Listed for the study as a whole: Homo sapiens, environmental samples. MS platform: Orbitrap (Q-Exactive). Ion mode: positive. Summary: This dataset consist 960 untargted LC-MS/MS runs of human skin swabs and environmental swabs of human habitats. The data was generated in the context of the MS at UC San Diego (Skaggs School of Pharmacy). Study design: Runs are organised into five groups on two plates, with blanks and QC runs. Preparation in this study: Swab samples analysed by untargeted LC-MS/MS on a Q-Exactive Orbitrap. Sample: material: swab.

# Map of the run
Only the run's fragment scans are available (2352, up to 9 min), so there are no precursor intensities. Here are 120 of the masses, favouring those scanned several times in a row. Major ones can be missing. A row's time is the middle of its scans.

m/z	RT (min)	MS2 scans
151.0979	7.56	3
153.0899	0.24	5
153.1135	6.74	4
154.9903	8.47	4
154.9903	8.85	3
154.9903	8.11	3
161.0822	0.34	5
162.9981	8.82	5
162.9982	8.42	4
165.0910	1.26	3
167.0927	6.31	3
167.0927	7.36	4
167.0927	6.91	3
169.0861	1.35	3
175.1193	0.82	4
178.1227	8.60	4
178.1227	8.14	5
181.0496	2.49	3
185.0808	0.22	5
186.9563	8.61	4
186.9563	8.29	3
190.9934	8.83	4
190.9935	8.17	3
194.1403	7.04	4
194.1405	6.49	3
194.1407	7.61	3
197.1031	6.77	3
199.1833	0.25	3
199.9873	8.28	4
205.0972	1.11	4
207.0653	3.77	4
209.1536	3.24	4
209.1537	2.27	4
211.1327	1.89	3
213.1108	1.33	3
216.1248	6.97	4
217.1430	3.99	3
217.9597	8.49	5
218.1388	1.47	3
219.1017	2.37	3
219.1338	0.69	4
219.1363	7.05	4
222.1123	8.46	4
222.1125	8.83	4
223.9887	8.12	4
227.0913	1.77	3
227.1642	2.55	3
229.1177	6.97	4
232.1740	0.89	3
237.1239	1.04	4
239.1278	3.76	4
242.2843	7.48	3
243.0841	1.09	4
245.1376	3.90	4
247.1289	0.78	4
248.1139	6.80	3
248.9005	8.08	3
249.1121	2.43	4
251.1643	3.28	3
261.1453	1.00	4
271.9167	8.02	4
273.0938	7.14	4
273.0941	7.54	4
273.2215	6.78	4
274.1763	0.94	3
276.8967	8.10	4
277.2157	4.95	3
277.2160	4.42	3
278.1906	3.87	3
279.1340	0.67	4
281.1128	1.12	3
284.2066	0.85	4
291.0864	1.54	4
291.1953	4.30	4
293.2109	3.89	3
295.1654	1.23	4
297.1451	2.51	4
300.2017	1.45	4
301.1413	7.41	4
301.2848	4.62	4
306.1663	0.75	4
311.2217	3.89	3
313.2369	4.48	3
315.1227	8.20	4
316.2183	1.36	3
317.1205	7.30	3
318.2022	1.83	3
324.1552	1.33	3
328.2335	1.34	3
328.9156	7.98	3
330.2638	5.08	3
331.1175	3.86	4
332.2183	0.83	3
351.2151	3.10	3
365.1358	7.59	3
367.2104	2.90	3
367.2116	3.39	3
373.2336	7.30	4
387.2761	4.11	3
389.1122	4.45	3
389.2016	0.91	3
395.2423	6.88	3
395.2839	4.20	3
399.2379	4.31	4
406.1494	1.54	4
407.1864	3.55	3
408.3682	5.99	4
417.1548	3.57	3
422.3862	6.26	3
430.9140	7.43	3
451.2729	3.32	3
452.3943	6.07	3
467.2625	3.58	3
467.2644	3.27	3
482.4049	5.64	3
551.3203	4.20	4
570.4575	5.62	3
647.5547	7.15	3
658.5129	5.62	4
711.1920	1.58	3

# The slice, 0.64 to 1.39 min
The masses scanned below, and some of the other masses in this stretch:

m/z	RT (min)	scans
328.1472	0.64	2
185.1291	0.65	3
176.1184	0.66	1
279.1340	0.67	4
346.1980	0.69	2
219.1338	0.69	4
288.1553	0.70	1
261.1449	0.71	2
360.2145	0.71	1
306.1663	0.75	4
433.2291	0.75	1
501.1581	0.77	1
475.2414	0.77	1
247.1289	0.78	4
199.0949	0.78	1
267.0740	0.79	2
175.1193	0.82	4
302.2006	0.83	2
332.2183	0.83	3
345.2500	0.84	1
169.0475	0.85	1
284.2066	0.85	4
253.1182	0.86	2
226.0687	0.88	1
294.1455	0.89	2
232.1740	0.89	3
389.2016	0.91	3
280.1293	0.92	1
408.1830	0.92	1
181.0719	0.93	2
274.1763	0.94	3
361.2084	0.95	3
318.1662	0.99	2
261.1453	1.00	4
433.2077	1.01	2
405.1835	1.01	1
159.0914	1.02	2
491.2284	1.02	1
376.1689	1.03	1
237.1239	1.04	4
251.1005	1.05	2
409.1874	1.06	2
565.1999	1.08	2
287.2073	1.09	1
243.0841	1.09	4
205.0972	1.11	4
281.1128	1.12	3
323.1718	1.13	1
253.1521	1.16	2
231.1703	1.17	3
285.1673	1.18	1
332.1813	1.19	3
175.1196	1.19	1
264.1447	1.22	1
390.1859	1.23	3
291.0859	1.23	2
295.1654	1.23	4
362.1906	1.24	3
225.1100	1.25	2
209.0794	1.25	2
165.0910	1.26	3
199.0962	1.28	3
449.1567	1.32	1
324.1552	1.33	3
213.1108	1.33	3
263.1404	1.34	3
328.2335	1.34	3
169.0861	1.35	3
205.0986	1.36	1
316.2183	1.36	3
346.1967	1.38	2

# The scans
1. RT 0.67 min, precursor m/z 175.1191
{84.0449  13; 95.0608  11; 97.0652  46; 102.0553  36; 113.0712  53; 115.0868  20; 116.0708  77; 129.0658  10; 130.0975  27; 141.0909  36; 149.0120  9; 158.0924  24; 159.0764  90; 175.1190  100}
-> Likely formula C6H14N4O2 ([M+H]+, ion C6H15N4O2+).
Fragment ions:
- 84.0449 C4H6NO+
- 95.0608 C5H7N2+
- 102.0553 C4H8NO2+
- 113.0712 C5H9N2O+
- 115.0868 C5H11N2O+
- 116.0708 C5H10NO2+
- 129.0658 C5H9N2O2+
- 130.0975 C5H12N3O+
- 158.0924 C6H12N3O2+
- 175.1190 precursor
Possible structures (probability):
- Arginine, NC(N)=NCCCC(N)C(=O)O as [M+H]+, p=0.35
- 2-amino-5-(cyanoamino)pentanoic acid, N#CNCCCC(N)C(=O)O as [M+NH4]+, p=0.04
- something else, p=0.61

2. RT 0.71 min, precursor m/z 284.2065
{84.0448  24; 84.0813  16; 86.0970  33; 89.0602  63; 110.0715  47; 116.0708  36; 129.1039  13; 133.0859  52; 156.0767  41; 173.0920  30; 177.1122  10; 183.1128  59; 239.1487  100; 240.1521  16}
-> Composition C12H30NO6+; not identified further. This scan alone may not settle the call.
Fragment ions:
- 89.0602 C4H9O2+
- 133.0859 C6H13O3+
- 239.1487 C10H23O6+

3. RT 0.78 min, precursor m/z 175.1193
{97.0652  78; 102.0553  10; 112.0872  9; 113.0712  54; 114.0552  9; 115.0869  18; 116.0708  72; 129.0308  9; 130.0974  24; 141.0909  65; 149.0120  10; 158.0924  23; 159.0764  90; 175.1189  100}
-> Likely formula C6H14N4O2 ([M+H]+, ion C6H15N4O2+).

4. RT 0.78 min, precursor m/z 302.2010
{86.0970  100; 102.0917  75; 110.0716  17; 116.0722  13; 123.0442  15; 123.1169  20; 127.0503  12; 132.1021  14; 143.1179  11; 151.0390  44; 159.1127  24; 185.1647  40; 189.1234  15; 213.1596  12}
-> Low-mass fragments fit 123.1169 C9H15+, 102.0917 C5H12NO+, 86.0970 C5H12N+.

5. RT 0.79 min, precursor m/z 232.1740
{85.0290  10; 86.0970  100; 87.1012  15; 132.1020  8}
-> Likely formula C11H22N2O3 ([M+H]+, ion C11H23N2O3+). What was isolated is the M+1 isotope of that ion.

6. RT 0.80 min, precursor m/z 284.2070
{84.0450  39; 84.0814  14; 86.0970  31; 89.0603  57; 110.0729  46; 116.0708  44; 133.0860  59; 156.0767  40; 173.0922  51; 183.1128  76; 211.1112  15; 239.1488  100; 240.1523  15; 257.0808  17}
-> Composition C12H30NO6+; not identified further. Class: Organooxygen compounds. This scan alone may not settle the call.
Fragment ions:
- 89.0603 C4H9O2+
- 133.0860 C6H13O3+
- 239.1488 C10H23O6+

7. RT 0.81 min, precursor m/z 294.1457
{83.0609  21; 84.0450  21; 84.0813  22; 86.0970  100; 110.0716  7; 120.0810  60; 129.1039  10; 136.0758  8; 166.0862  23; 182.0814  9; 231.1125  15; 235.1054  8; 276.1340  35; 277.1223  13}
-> Tentatively Gln-Phe, NC(=O)CCC(N)C(=O)NC(Cc1ccccc1)C(=O)O or a related isomer (C14H19N3O4, [M+H]+).
Fragment ions:
- 83.0609 C4H7N2+
- 84.0450 C4H6NO+
- 84.0813 C5H10N+
- 86.0970 C5H12N+
- 110.0716 C5H8N3+
- 120.0810 C8H10N+
- 136.0758 C8H10NO+
- 166.0862 C9H12NO2+
- 182.0814 C9H12NO3+
- 231.1125 C13H15N2O2+
- 276.1340 C14H18N3O3+
Possible structures for C14H19N3O4 [M+H]+ (probability):
- Gln-Phe, NC(=O)CCC(N)C(=O)NC(Cc1ccccc1)C(=O)O, p=0.42
- Phe-Gln, NC(=O)CCC(NC(=O)C(N)Cc1ccccc1)C(=O)O, p=0.03
- something else, p=0.55

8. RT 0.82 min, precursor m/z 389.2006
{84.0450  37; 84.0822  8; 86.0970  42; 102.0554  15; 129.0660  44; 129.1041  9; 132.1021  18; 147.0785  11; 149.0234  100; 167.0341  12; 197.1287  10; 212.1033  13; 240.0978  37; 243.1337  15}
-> Likely formula C16H28N4O7 ([M+H]+, ion C16H29N4O7+).
Fragment ions:
- 84.0450 C4H6NO+
- 86.0970 C5H12N+
- 102.0554 C4H8NO2+
- 129.0660 C5H9N2O2+
- 132.1021 C6H14NO2+
- 147.0785 C8H9N3+•
- 149.0234 C8H5O3+
- 167.0341 C8H7O4+
- 197.1287 C10H17N2O2+
- 212.1033 C9H14N3O3+
- 240.0978 C10H14N3O4+
- 243.1337 C11H19N2O4+
Possible structures for C16H28N4O7 [M+H]+ (probability):
- Glu-Gln-Leu, CC(C)CC(NC(=O)C(CCC(N)=O)NC(=O)C(N)CCC(=O)O)C(=O)O, p=0.17
- Gln-Glu-Leu, CC(C)CC(NC(=O)C(CCC(=O)O)NC(=O)C(N)CCC(N)=O)C(=O)O, p=0.06
- Glu-Gln-Ile, CCC(C)C(NC(=O)C(CCC(N)=O)NC(=O)C(N)CCC(=O)O)C(=O)O, p=0.04
- something else, p=0.73

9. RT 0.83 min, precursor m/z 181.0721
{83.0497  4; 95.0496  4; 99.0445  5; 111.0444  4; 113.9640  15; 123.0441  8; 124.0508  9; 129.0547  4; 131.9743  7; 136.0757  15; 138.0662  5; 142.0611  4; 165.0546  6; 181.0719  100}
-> Likely formula C7H8N4O2 ([M+H]+, ion C7H9N4O2+).

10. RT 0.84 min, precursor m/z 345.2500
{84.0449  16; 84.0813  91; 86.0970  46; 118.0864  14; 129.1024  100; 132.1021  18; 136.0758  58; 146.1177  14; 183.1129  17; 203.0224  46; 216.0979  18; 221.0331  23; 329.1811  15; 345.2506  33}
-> Candidate ion formulas, none certain: C16H33N4O4+ 0.36. Low-mass fragments fit 146.1177 C7H16NO2+, 136.0758 C8H10NO+, 132.1021 C6H14NO2+, 129.1024 C6H13N2O+, 118.0864 C5H12NO2+, 86.0970 C5H12N+, 84.0813 C5H10N+, 84.0449 C4H6NO+.

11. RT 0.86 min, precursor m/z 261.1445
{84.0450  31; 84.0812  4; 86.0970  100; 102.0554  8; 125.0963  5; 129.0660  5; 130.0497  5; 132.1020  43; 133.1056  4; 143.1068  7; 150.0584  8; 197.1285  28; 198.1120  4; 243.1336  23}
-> Likely formula C11H20N2O5 ([M+H]+, ion C11H21N2O5+). Class: Carboxylic acids and derivatives.
Fragment ions:
- 84.0450 C4H6NO+
- 84.0812 C5H10N+
- 86.0970 C5H12N+
- 102.0554 C4H8NO2+
- 125.0963 C8H13O+
- 129.0660 C5H9N2O2+
- 130.0497 C5H8NO3+
- 132.1020 C6H14NO2+
- 143.1068 C8H15O2+
- 197.1285 C10H17N2O2+
- 198.1120 C10H16NO3+
- 243.1336 C11H19N2O4+
Possible structures for C11H20N2O5 [M+H]+ (probability):
- glutamylisoleucine, CCC(C)C(NC(=O)C(N)CCC(=O)O)C(=O)O, p=0.43
- Glu-Leu, CC(C)CC(NC(=O)C(N)CCC(=O)O)C(=O)O, p=0.03
- gamma-Glu-Ile, CCC(C)C(NC(=O)CCC(N)C(=O)O)C(=O)O, p=0.03
- something else, p=0.51

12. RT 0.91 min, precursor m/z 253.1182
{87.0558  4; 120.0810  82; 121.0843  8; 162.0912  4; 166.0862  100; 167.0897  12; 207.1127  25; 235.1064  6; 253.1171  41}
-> Level 3: C12H16N2O4 | [M+H]+ | Ser-phe or isomer | C(N)(CO)C(=O)NC(Cc1ccccc1)C(=O)O.
Fragment ions:
- 87.0558 C3H7N2O+
- 120.0810 C8H10N+
- 162.0912 C10H12NO+
- 166.0862 C9H12NO2+
- 207.1127 C11H15N2O2+
- 253.1171 precursor

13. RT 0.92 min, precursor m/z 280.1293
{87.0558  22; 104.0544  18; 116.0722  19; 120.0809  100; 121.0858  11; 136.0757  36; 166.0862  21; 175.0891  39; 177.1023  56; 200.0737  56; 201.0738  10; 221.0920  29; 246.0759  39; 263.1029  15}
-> Likely asparaginyl-phenylalanine, NC(=O)CC(N)C(=O)NC(Cc1ccccc1)C(=O)O or a close isomer (C13H17N3O4, [M+H]+).
Fragment ions:
- 87.0558 C3H7N2O+
- 120.0809 C8H10N+
- 136.0757 C8H10NO+
- 166.0862 C9H12NO2+
- 177.1023 C10H13N2O+
- 201.0738 C7H11N3O4+•
- 221.0920 C11H13N2O3+
- 263.1029 C13H15N2O4+

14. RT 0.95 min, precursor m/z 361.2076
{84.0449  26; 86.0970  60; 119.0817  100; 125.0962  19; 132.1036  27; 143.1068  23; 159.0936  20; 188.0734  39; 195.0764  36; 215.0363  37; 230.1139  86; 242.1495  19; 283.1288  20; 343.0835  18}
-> Likely formula C15H28N4O6 ([M+H]+, ion C15H29N4O6+).
Fragment ions:
- 84.0449 C4H6NO+
- 86.0970 C5H12N+
- 119.0817 C4H11N2O2+
- 125.0962 C8H13O+
- 143.1068 C8H15O2+
- 195.0764 C9H11N2O3+
- 230.1139 C9H16N3O4+
- 242.1495 C11H20N3O3+
- 283.1288 C13H19N2O5+

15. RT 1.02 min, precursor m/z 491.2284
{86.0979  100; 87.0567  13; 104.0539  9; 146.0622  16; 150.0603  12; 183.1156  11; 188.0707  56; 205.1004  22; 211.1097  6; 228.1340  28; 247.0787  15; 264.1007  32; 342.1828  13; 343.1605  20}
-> Best ion formula, uncertain: C19H35N6O7S+.
Fragment ions:
- 104.0539 C4H10NS+
- 188.0707 C11H10NO2+
- 228.1340 C10H18N3O3+

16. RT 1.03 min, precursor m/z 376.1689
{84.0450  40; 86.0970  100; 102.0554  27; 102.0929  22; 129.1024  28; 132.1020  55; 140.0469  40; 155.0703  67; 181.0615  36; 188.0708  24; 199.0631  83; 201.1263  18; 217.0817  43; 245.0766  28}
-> Likely formula C15H25N3O8 ([M+H]+, ion C15H26N3O8+).
Fragment ions:
- 84.0450 C4H6NO+
- 86.0970 C5H12N+
- 102.0554 C4H8NO2+
- 129.1024 C6H13N2O+
- 132.1020 C6H14NO2+
- 140.0469 C7H8O3+•
- 155.0703 C8H11O3+
- 181.0615 C8H9N2O3+
- 188.0708 C11H10NO2+
- 199.0631 C12H9NO2+•
- 201.1263 C12H15N3+•
- 217.0817 C8H13N2O5+
- 245.0766 C9H13N2O6+

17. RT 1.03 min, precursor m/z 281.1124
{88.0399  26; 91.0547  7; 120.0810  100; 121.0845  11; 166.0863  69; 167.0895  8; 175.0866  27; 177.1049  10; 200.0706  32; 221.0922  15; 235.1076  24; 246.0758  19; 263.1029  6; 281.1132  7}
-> Neutral formula C13H16N2O5 ([M+H]+); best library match Asp-Phe, SMILES NC(CC(=O)O)C(O)=NC(Cc1ccccc1)C(=O)O.
Fragment ions:
- 88.0399 C3H6NO2+
- 91.0547 C7H7+ benzyl/tropylium
- 120.0810 C8H10N+ phenylalanine immonium
- 166.0863 C9H12NO2+
- 175.0866 C10H11N2O+
- 200.0706 C12H10NO2+
- 221.0922 C11H13N2O3+
- 235.1076 C12H15N2O3+
- 246.0758 C13H12NO4+
- 263.1029 C13H15N2O4+
- 281.1132 precursor

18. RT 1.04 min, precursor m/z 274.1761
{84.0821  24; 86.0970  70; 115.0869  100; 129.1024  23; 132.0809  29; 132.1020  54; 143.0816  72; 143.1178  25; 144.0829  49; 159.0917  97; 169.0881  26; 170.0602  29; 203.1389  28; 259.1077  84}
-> Likely formula C12H23N3O4 ([M+H]+, ion C12H24N3O4+).
Fragment ions:
- 86.0970 C5H12N+
- 115.0869 C5H11N2O+
- 129.1024 C6H13N2O+
- 132.0809 C9H10N+
- 132.1020 C6H14NO2+
- 143.0816 C6H11N2O2+
- 143.1178 C7H15N2O+
- 159.0917 C10H11N2+
- 203.1389 C9H19N2O3+

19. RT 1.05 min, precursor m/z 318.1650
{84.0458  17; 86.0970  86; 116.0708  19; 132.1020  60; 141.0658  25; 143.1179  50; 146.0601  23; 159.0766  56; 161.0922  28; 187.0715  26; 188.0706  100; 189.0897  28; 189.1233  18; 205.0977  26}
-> Likely formula C13H23N3O6 ([M+H]+, ion C13H24N3O6+).
Fragment ions:
- 86.0970 C5H12N+
- 116.0708 C5H10NO2+
- 132.1020 C6H14NO2+
- 141.0658 C6H9N2O2+
- 143.1179 C7H15N2O+
- 146.0601 C9H8NO+
- 159.0766 C6H11N2O3+
- 161.0922 C6H13N2O3+
- 187.0715 C7H11N2O4+
- 188.0706 C11H10NO2+
- 189.0897 C10H11N3O+•
- 189.1233 C8H17N2O3+
- 205.0977 C11H13N2O2+

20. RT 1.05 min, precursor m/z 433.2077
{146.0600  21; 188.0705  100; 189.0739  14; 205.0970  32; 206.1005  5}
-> Likely formula C21H28N4O6 ([M+H]+, ion C21H29N4O6+).
Fragment ions:
- 146.0600 C9H8NO+
- 188.0705 C11H10NO2+
- 205.0970 C11H13N2O2+

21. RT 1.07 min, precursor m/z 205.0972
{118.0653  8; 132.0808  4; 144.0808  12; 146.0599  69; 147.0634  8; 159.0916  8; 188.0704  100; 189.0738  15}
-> [M+H]+ of Tryptophan (C11H12N2O2); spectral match. OC(=O)C(N)Cc1c[nH]c2ccccc12 The spectrum does not separate it from O=C(O)CNCc1c[nH]c2ccccc12.
Fragment ions:
- 118.0653 C8H8N+
- 132.0808 C9H10N+
- 144.0808 C10H10N+
- 146.0599 C9H8NO+
- 159.0916 C10H11N2+
- 188.0704 C11H10NO2+

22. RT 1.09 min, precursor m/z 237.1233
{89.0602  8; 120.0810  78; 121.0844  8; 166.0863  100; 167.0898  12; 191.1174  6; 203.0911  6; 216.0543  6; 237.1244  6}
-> Likely formula C12H16N2O3 ([M+H]+, ion C12H17N2O3+).
Fragment ions:
- 120.0810 C8H10N+
- 166.0863 C9H12NO2+
- 191.1174 C11H15N2O+
- 237.1244 precursor
Possible structures for C12H16N2O3 [M+H]+ (probability):
- Ala-phe, CC(N)C(=O)NC(Cc1ccccc1)C(=O)O, p=0.30
- something else, p=0.70

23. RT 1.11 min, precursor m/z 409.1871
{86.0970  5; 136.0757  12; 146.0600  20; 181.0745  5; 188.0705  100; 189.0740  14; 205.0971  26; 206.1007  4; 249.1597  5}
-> Comes out with scan 21, and the two masses fit one molecule, C11H12N2O2, as [M+H]+ there and [2M+H]+ here. So this ion is probably C22H25N4O4+.
Fragment ions:
- 86.0970 C5H12N+
- 136.0757 C8H10NO+
- 146.0600 C9H8NO+
- 188.0705 C11H10NO2+
- 205.0971 C11H13N2O2+
- 249.1597 C14H21N2O2+

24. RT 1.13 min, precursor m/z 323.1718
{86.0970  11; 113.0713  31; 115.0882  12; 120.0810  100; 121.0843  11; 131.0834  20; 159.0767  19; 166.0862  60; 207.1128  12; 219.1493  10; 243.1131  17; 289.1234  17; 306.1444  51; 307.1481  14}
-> Likely formula C15H22N4O4 ([M+H]+, ion C15H23N4O4+).
Fragment ions:
- 86.0970 C5H12N+
- 113.0713 C5H9N2O+
- 120.0810 C8H10N+
- 159.0767 C6H11N2O3+
- 166.0862 C9H12NO2+
- 207.1128 C11H15N2O2+
- 219.1493 C13H19N2O+
- 243.1131 C14H15N2O2+
- 306.1444 C15H20N3O4+
Possible structures for C15H22N4O4 [M+H]+ (probability):
- NC(=O)NCCCC(N)C(=O)NC(Cc1ccccc1)C(=O)O (in silico), p=0.21
- something else, p=0.79

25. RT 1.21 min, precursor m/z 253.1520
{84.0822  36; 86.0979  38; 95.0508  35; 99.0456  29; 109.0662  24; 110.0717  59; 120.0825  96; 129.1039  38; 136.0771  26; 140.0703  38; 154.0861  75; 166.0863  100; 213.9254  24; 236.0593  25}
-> No confident match or formula.

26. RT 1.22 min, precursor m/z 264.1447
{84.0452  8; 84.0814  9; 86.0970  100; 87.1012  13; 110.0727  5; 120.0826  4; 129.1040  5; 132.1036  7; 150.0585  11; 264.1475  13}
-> Best ion formula, uncertain: C11H23N2O3S+. What was isolated is the M+1 isotope of that ion.

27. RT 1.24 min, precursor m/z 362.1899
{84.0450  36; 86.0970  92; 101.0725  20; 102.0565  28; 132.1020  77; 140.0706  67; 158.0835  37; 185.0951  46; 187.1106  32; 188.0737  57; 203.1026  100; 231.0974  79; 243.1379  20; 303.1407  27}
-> Best ion formula, uncertain: C15H28N3O7+. This scan alone may not settle the call.
Fragment ions:
- 84.0450 C4H6NO+
- 86.0970 C5H12N+
- 132.1020 C6H14NO2+
- 140.0706 C7H10NO2+
- 158.0835 C10H10N2+•
- 185.0951 C11H11N3+•
- 187.1106 C11H13N3+•
- 203.1026 C8H15N2O4+
- 231.0974 C9H15N2O5+
- 243.1379 C14H17N3O+•

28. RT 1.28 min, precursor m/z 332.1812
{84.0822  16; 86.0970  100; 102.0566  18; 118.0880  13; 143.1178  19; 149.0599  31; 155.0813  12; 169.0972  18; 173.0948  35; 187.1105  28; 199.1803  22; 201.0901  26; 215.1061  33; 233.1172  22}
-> Likely formula C14H25N3O6 ([M+H]+, ion C14H26N3O6+).
Fragment ions:
- 86.0970 C5H12N+
- 143.1178 C7H15N2O+
- 149.0599 C9H9O2+
- 155.0813 C7H11N2O2+
- 169.0972 C8H13N2O2+
- 173.0948 C10H11N3+•
- 187.1105 C11H13N3+•
- 199.1803 C11H23N2O+
- 215.1061 C12H13N3O+•
- 233.1172 C12H15N3O2+•

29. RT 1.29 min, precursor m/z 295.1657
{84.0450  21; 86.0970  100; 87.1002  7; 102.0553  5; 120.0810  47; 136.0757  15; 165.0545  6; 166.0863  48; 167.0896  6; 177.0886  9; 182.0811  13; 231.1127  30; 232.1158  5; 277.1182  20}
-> Tentatively H-Leu-Tyr-OH, CC(C)CC(N)C(=O)NC(Cc1ccc(O)cc1)C(=O)O or a related isomer (C15H22N2O4, [M+H]+). Class: Carboxylic acids and derivatives.
Fragment ions:
- 84.0450 C4H6NO+
- 86.0970 C5H12N+
- 102.0553 C4H8NO2+
- 120.0810 C8H10N+
- 136.0757 C8H10NO+
- 165.0545 C9H9O3+
- 166.0863 C9H12NO2+
- 182.0811 C9H12NO3+
- 231.1127 C13H15N2O2+

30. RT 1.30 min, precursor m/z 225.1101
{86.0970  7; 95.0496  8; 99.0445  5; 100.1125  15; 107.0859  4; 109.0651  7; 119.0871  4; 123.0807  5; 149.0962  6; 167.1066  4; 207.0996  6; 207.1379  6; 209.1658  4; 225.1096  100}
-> Precursor loses H2O to 207.0996. Low-mass fragments fit 99.0445 C5H7O2+, 86.0970 C5H12N+.

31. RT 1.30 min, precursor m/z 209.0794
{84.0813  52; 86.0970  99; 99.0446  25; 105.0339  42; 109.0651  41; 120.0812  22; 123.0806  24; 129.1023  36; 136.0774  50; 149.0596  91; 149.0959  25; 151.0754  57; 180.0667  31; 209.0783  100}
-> Low-mass fragments fit 129.1023 C6H13N2O+, 123.0806 C8H11O+, 109.0651 C7H9O+, 99.0446 C5H7O2+.

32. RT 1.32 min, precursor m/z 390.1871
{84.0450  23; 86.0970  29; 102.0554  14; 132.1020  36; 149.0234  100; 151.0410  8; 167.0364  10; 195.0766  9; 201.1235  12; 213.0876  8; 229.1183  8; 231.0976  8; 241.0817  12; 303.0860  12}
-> Tentatively Glu-Glu-Ile, CCC(C)C(NC(=O)C(CCC(=O)O)NC(=O)C(N)CCC(=O)O)C(=O)O or a related isomer (C16H27N3O8, [M+H]+).
Fragment ions:
- 84.0450 C4H6NO+
- 86.0970 C5H12N+
- 102.0554 C4H8NO2+
- 132.1020 C6H14NO2+
- 149.0234 C8H5O3+
- 195.0766 C9H11N2O3+
- 201.1235 C9H17N2O3+
- 213.0876 C9H13N2O4+
- 229.1183 C10H17N2O4+
- 231.0976 C9H15N2O5+
- 241.0817 C10H13N2O5+

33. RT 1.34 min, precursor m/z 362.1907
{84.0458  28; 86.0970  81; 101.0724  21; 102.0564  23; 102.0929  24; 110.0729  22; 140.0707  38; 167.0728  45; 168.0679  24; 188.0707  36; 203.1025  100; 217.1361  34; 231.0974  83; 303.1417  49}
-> Best ion formula, uncertain: C15H28N3O7+. This scan alone may not settle the call.
Fragment ions:
- 86.0970 C5H12N+
- 140.0707 C7H10NO2+
- 167.0728 C12H9N+•
- 168.0679 C11H8N2+•
- 188.0707 C11H10NO2+
- 203.1025 C8H15N2O4+
- 231.0974 C9H15N2O5+
- 303.1417 C12H21N3O6+•

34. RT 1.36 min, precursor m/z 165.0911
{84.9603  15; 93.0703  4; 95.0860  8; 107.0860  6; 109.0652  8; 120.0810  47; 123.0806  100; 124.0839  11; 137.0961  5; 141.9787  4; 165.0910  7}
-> Precursor loses C2H2O to 123.0806. Low-mass fragments fit 123.0806 C8H11O+, 120.0810 C8H10N+, 109.0652 C7H9O+, 107.0860 C8H11+, 95.0860 C7H11+.

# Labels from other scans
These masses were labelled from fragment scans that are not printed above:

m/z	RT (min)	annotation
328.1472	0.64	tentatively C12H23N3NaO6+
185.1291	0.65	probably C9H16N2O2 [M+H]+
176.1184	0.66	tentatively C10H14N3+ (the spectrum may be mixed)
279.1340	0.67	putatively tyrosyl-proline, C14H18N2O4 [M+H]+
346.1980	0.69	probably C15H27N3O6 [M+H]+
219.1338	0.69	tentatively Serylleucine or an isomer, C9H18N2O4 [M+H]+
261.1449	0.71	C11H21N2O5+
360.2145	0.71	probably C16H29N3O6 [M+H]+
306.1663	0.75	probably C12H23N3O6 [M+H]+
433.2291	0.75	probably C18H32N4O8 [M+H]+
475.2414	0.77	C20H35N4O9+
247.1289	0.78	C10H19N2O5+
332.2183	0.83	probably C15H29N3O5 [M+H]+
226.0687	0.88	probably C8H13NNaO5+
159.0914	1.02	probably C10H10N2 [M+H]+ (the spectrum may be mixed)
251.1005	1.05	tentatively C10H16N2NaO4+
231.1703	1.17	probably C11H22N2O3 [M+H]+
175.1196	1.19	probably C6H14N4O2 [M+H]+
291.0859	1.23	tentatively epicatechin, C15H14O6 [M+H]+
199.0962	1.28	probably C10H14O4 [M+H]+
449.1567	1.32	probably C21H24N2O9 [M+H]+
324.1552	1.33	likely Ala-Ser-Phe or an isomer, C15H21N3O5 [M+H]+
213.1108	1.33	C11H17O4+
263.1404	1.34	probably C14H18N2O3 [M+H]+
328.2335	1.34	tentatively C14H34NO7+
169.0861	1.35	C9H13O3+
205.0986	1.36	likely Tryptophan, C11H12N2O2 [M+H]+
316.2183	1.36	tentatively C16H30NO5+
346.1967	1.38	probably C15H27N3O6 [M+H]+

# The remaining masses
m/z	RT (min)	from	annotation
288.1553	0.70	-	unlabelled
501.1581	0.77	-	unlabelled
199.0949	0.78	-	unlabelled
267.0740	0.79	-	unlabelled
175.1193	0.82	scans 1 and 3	probably C6H14N4O2 [M+H]+
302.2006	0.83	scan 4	unlabelled
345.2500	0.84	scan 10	unlabelled
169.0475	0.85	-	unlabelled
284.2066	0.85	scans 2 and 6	probably C12H30NO6+
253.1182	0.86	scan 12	tentatively Ser-phe or an isomer, C12H16N2O4 [M+H]+
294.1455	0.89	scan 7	tentatively Gln-Phe or an isomer, C14H19N3O4 [M+H]+
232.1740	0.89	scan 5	perhaps an isotope peak of C11H23N2O3+
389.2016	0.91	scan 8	probably C16H28N4O7 [M+H]+
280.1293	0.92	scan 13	likely asparaginyl-phenylalanine or an isomer, C13H17N3O4 [M+H]+
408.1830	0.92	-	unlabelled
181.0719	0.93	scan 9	probably C7H8N4O2 [M+H]+
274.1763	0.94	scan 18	probably C12H23N3O4 [M+H]+
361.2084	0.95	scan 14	probably C15H28N4O6 [M+H]+
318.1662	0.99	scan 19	probably C13H23N3O6 [M+H]+
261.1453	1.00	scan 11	probably C11H20N2O5 [M+H]+
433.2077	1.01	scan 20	probably C21H28N4O6 [M+H]+
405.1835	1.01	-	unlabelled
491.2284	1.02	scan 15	tentatively C19H35N6O7S+
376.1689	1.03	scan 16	probably C15H25N3O8 [M+H]+
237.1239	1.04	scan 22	probably C12H16N2O3 [M+H]+
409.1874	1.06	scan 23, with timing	probably [2M+H]+ of the molecule that gives 205.0972 (putatively Tryptophan or an isomer)
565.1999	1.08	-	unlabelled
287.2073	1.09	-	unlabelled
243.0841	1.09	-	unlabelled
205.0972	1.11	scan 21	putatively Tryptophan or an isomer, C11H12N2O2 [M+H]+
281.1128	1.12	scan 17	putatively Asp-Phe, C13H16N2O5 [M+H]+
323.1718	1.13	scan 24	probably C15H22N4O4 [M+H]+
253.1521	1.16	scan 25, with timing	probably [M+Na]+ of the molecule that gives 231.1703 (C11H22N2O3)
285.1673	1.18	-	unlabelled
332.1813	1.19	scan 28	probably C14H25N3O6 [M+H]+
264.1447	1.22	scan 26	perhaps an isotope peak of C11H23N2O3S+
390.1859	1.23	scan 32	tentatively Glu-Glu-Ile or an isomer, C16H27N3O8 [M+H]+
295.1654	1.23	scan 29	tentatively H-Leu-Tyr-OH or an isomer, C15H22N2O4 [M+H]+
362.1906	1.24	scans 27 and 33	tentatively C15H28N3O7+
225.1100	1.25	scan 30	unlabelled
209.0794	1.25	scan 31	unlabelled
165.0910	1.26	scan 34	unlabelled

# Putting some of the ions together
- At 1.11 min, 2 masses probably come from one molecule, putatively Tryptophan or an isomer (C11H12N2O2): 205.0972 [M+H]+ and 409.1874 [2M+H]+.
- At 1.17 min, 2 masses probably come from one molecule, C11H22N2O3: 231.1703 [M+H]+ and 253.1521 [M+Na]+.